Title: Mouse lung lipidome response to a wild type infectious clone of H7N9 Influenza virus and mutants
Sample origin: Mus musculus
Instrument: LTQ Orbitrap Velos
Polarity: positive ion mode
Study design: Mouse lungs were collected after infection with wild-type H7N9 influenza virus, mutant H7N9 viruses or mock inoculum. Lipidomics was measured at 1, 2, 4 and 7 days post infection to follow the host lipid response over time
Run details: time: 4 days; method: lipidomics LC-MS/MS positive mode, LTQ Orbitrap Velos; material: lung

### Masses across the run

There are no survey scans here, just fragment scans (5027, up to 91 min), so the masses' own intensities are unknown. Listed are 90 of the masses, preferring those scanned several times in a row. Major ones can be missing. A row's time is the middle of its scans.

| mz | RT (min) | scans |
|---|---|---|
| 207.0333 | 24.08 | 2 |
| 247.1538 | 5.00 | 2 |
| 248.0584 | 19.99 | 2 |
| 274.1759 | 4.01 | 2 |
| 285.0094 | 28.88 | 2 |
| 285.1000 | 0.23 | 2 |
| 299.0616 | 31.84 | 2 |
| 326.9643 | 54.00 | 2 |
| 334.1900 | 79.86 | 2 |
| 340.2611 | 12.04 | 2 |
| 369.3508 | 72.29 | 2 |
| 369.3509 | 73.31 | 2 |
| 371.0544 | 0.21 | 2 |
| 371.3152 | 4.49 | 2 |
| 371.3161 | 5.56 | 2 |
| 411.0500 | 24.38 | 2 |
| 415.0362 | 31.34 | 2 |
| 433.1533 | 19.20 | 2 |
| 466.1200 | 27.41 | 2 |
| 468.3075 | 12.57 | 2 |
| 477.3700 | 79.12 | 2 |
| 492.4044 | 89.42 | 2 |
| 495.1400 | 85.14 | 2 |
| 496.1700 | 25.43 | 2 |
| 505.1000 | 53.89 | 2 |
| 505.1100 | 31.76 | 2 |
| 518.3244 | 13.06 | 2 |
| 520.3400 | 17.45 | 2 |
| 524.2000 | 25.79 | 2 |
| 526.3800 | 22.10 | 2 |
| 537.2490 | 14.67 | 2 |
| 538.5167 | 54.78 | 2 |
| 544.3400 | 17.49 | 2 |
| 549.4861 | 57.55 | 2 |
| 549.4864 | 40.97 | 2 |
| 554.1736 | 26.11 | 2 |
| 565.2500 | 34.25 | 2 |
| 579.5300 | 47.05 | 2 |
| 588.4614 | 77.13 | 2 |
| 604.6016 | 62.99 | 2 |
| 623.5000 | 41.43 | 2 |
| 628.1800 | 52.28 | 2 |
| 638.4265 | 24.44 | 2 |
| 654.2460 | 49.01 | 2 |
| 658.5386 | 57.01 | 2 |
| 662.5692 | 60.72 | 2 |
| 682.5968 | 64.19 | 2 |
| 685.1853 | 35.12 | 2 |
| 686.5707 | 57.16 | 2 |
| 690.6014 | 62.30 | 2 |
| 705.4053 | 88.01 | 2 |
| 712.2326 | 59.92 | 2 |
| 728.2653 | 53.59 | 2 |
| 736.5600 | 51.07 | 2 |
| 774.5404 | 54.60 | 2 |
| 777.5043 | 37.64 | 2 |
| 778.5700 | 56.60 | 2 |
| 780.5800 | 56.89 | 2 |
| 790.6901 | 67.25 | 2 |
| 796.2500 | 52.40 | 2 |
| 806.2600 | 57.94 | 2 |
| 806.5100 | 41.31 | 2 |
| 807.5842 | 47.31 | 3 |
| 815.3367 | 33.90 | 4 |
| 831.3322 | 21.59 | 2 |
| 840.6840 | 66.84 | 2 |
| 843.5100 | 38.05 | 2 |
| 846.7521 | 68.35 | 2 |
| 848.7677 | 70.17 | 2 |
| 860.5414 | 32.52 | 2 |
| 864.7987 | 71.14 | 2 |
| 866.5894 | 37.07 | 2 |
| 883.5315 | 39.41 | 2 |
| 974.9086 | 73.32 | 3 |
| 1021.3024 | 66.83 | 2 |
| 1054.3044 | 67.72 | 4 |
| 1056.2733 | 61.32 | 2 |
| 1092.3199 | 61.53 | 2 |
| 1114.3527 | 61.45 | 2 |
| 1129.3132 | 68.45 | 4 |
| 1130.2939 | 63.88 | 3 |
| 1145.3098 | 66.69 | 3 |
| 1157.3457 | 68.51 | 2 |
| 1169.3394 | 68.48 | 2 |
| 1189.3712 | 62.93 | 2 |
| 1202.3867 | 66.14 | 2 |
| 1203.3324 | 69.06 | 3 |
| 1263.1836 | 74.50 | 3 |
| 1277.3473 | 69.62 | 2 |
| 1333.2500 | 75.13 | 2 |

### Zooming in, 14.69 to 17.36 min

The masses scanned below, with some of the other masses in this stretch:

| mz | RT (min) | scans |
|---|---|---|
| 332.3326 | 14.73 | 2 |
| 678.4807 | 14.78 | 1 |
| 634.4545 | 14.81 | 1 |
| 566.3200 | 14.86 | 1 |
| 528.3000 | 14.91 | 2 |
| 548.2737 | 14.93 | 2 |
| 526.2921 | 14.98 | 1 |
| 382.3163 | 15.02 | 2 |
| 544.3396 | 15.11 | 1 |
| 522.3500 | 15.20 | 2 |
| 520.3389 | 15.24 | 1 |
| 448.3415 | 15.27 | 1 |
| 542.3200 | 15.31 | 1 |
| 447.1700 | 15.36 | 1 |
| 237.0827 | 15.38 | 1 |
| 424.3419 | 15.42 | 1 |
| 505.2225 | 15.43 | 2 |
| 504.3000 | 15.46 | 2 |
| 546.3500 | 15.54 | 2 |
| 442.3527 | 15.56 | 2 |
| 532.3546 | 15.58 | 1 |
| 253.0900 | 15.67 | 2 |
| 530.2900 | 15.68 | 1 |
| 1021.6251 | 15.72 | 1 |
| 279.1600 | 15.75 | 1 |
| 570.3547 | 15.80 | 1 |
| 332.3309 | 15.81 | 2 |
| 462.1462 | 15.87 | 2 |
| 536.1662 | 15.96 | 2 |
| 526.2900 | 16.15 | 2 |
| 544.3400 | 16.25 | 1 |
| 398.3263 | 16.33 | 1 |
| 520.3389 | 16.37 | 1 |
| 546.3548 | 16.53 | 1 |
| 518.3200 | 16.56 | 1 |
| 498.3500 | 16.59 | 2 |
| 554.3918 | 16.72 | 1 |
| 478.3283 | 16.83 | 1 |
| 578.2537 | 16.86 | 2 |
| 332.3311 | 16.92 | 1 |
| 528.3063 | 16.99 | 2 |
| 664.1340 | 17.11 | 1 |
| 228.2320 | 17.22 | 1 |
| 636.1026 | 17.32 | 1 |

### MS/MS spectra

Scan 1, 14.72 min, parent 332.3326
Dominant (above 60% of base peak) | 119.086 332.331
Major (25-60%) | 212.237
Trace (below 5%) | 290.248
Tentatively dodecyl-[(4-ethylphenyl)methyl]-dimethylazanium, CCCCCCCCCCCC[N+](C)(C)Cc1ccc(CC)cc1 or a related isomer (C23H42N, [M]+). Likely class: Benzene and substituted derivatives.
Possible structures for C23H42N [M]+ (probability): dodecyl-[(4-ethylphenyl)methyl]-dimethylazanium, CCCCCCCCCCCC[N+](C)(C)Cc1ccc(CC)cc1 42% | other 58%
Peaks: 332.331 C23H42N+ (precursor) | 212.237 C14H30N+ loss of C9H12 | 119.086 C9H11+

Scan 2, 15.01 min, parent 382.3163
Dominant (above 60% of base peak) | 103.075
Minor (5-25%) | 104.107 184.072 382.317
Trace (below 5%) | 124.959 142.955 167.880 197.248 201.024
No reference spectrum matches. Formula: undetermined. Low-mass fragments fit 104.107 C5H14NO+, 103.075 C5H11O2+.

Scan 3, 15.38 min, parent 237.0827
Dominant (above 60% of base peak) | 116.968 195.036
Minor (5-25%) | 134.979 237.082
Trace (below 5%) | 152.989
Likely inorganic or metal-containing ion.

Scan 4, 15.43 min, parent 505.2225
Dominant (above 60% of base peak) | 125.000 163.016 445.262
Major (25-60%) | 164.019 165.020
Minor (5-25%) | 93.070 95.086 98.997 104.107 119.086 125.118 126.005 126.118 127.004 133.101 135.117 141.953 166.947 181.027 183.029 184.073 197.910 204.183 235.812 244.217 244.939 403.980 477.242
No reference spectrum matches. Formula: undetermined. Low-mass fragments fit 135.117 C10H15+, 133.101 C10H13+, 119.086 C9H11+, 104.107 C5H14NO+, 95.086 C7H11+, 93.070 C7H9+.

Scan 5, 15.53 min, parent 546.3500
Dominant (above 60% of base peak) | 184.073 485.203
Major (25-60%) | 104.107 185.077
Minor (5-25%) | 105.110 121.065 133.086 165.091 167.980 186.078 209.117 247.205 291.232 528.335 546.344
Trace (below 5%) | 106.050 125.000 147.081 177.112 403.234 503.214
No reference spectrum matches. Formula: undetermined. Low-mass fragments fit 133.086 C6H13O3+, 121.065 C8H9O+, 104.107 C5H14NO+.

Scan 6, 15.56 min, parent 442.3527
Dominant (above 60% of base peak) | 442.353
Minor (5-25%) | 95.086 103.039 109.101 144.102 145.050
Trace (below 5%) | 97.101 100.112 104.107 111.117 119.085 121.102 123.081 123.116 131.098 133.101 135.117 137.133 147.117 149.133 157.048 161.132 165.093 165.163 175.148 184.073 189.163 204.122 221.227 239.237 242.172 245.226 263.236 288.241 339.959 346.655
Tentative composition C25H48NO5+.
Peaks: 442.353 C25H48NO5+ (precursor) | 263.236 C18H31O+ loss of C7H17NO4 | 239.237 C16H31O+ | 221.227 C16H29+ | 175.148 C13H19+ | 165.163 C12H21+ | 161.132 C12H17+ | 149.133 C11H17+ | 147.117 C11H15+ | 145.050 C6H9O4+ | 144.102 C7H14NO2+ | 137.133 C10H17+ | 135.117 C10H15+ | 133.101 C10H13+ | 123.116 C9H15+ | 123.081 C8H11O+ | 121.102 C9H13+ | 119.085 C9H11+ | 111.117 C8H15+ | 109.101 C8H13+ | 104.107 C5H14NO+ | 103.039 C4H7O3+ | 100.112 C6H14N+ | 97.101 C7H13+ | 95.086 C7H11+

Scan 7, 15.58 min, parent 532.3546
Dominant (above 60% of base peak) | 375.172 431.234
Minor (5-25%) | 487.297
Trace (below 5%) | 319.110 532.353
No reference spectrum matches. Candidate ion formulas, none certain: C31H51NO4P+, score 0.24. Neutral losses: C2H7N to 487.297.

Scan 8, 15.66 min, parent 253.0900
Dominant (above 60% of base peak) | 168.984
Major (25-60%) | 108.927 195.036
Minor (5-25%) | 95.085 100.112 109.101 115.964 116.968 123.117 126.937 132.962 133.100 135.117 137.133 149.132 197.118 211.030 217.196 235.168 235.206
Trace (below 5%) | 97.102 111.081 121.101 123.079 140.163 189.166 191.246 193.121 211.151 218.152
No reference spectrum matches. Formula: undetermined. Low-mass fragments fit 149.132 C11H17+, 135.117 C10H15+, 123.117 C9H15+, 109.101 C8H13+, 95.085 C7H11+.

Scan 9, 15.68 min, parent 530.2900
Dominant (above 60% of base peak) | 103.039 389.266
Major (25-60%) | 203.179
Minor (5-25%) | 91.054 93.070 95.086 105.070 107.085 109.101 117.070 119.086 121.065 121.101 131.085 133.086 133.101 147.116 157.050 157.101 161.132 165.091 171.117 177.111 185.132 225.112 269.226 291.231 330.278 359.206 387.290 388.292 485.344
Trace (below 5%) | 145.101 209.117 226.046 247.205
C26H45NO8P+; most likely C26H44NO8P as [M+H]+. No structure assigned. Likely class: Glycerophospholipids.
Possible structures for C26H44NO8P [M+H]+ (probability): CCCCCC=CCC=CCC=CCC=CCCCC(=O)OCC(COP(=O)(O)OCCN)OC=O (in silico) 7% | CCCCCC=CCC=CCC=CCC=CCCCC(=O)OC(COC=O)COP(=O)(O)OCCN (in silico) 6% | other 87%
Peaks: 387.290 C25H39O3+ loss of CH6NO5P | 330.278 C22H36NO+ | 291.231 C19H31O2+ | 269.226 C20H29+ | 247.205 C17H27O+ | 225.112 C12H17O4+ | 209.117 C12H17O3+ | 203.179 C15H23+ | 185.132 C14H17+ | 177.111 C8H17O4+ | 171.117 C13H15+ | 165.091 C10H13O2+ | 161.132 C12H17+ | 157.101 C12H13+ | 157.050 C7H9O4+ | 147.116 C11H15+ | 145.101 C11H13+ | 133.101 C10H13+ | 133.086 C6H13O3+ | 131.085 C10H11+ | 121.101 C9H13+ | 121.065 C8H9O+ | 119.086 C9H11+ | 117.070 C9H9+ | 109.101 C8H13+ | 107.085 C8H11+ | 105.070 C8H9+ | 103.039 C4H7O3+ | 95.086 C7H11+ | 93.070 C7H9+ | 91.054 C7H7+

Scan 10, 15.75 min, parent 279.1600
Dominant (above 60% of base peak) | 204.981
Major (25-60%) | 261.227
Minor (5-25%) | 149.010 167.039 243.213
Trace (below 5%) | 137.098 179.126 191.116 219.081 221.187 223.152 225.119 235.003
Tentative composition C16H23O4+. This scan alone may not settle the call. Much of the strong signal is not assigned to this ion.

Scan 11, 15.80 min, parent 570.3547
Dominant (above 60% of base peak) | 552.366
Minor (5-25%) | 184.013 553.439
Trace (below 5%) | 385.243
Ion formula C30H53NO7P+; adduct and structure open. This scan alone may not settle the call. Much of the strong signal is not assigned to this ion.

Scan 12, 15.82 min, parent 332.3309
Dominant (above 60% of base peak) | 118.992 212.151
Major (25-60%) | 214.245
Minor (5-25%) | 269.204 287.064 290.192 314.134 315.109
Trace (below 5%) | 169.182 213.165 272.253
Ion formula C23H42N+; adduct and structure open. This scan alone may not settle the call. Much of the strong signal is not assigned to this ion.

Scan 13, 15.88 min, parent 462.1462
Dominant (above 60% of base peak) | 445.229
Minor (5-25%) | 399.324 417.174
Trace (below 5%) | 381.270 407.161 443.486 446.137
Likely siloxane background ion. This scan alone may not settle the call.

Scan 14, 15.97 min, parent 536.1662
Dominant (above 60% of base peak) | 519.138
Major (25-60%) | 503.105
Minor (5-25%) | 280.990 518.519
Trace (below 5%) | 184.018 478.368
Likely siloxane background ion. This scan alone may not settle the call.

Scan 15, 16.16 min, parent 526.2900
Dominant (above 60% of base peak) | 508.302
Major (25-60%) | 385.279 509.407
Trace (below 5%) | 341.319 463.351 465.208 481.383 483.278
Ion formula C27H45NO7P+; adduct and structure open. This scan alone may not settle the call. Much of the strong signal is not assigned to this ion.

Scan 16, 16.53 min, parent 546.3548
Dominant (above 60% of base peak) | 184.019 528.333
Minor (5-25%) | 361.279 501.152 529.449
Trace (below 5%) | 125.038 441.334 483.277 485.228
Tentative composition C28H53NO7P+. This scan alone may not settle the call. Much of the strong signal is not assigned to this ion.

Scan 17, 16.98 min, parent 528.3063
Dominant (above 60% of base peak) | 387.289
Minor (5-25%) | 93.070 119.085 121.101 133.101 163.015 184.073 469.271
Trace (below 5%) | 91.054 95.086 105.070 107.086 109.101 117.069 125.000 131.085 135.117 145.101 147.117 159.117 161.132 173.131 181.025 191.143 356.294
Ion formula C27H47NO7P+; adduct and structure open. Likely class: Glycerophospholipids.
Peaks: 469.271 C25H42O6P+ loss of C2H5NO | 387.289 C25H39O3+ loss of C2H8NO4P | 356.294 C24H38NO+ loss of C3H9O6P | 184.073 C5H15NO4P+ | 163.015 C5H8O4P+ | 133.101 C10H13+ | 131.085 C10H11+ | 121.101 C9H13+ | 119.085 C9H11+ | 107.086 C8H11+ | 105.070 C8H9+ | 95.086 C7H11+ | 93.070 C7H9+ | 91.054 C7H7+

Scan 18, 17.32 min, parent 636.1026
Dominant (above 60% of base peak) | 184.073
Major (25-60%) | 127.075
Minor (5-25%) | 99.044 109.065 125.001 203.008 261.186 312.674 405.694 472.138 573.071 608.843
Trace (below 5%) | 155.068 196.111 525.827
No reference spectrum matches. Formula: undetermined. Low-mass fragments fit 109.065 C7H9O+, 99.044 C5H7O2+.

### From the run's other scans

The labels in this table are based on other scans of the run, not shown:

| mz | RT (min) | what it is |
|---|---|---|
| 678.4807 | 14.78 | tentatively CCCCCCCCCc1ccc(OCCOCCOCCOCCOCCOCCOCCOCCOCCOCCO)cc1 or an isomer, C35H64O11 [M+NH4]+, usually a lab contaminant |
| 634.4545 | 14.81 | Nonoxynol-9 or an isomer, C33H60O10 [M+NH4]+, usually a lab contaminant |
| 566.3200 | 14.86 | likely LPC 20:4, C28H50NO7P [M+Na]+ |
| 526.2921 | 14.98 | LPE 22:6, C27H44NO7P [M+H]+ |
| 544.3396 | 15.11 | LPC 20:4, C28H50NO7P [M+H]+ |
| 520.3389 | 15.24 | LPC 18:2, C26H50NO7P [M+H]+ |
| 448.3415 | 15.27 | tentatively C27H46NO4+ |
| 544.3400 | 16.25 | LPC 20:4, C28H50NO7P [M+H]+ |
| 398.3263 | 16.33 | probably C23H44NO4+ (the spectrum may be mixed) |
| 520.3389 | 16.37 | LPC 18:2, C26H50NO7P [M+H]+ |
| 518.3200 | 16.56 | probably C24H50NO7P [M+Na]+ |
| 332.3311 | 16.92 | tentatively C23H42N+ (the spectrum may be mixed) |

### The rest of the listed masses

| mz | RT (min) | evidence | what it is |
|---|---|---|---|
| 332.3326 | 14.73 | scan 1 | tentatively dodecyl-[(4-ethylphenyl)methyl]-dimethylazanium or an isomer, C23H42N [M]+, usually a lab contaminant |
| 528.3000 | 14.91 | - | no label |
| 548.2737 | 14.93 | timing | probably [M+Na]+ of the molecule that gives 526.2921 (LPE 22:6) |
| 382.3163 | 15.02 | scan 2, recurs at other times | no label (perhaps background, or a peak's tail) |
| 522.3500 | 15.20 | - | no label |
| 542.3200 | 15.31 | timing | probably [M+Na]+ of the molecule that gives 520.3389 (LPC 18:2) |
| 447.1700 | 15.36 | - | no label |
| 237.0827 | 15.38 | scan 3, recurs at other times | probably an inorganic or metal-containing ion (perhaps background, or a peak's tail) |
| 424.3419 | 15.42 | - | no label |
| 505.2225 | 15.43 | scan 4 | no label |
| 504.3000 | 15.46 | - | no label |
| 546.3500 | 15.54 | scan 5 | no label |
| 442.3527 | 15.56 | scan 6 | tentatively C25H48NO5+ |
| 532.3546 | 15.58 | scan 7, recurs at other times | no label (perhaps background, or a peak's tail) |
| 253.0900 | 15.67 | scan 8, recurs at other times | no label (perhaps background, or a peak's tail) |
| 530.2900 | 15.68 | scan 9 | probably C26H44NO8P [M+H]+ |
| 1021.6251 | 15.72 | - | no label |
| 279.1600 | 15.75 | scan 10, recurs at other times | tentatively C16H23O4+ (the spectrum may be mixed) (perhaps background, or a peak's tail) |
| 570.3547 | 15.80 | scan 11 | probably C30H53NO7P+ (the spectrum may be mixed) |
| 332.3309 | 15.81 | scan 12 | probably C23H42N+ (the spectrum may be mixed) |
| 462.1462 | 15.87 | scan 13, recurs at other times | probably a siloxane background ion (perhaps background, or a peak's tail) |
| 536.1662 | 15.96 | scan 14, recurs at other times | probably a siloxane background ion (perhaps background, or a peak's tail) |
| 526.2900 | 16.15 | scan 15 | probably C27H45NO7P+ (the spectrum may be mixed) |
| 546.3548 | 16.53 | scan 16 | tentatively C28H53NO7P+ (the spectrum may be mixed) |
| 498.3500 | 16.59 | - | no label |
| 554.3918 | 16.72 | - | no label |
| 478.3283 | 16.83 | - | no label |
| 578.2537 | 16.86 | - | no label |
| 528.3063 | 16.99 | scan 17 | C27H47NO7P+ |
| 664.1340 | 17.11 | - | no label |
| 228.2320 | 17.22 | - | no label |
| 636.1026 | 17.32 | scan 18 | no label |

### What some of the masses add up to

- At 14.98 min, 2 masses probably come from one molecule, LPE 22:6 (C27H44NO7P): 526.2921 [M+H]+ and 548.2737 [M+Na]+.
- At 15.24 min, 2 masses probably come from one molecule, LPC 18:2 (C26H50NO7P): 520.3389 [M+H]+ and 542.3200 [M+Na]+.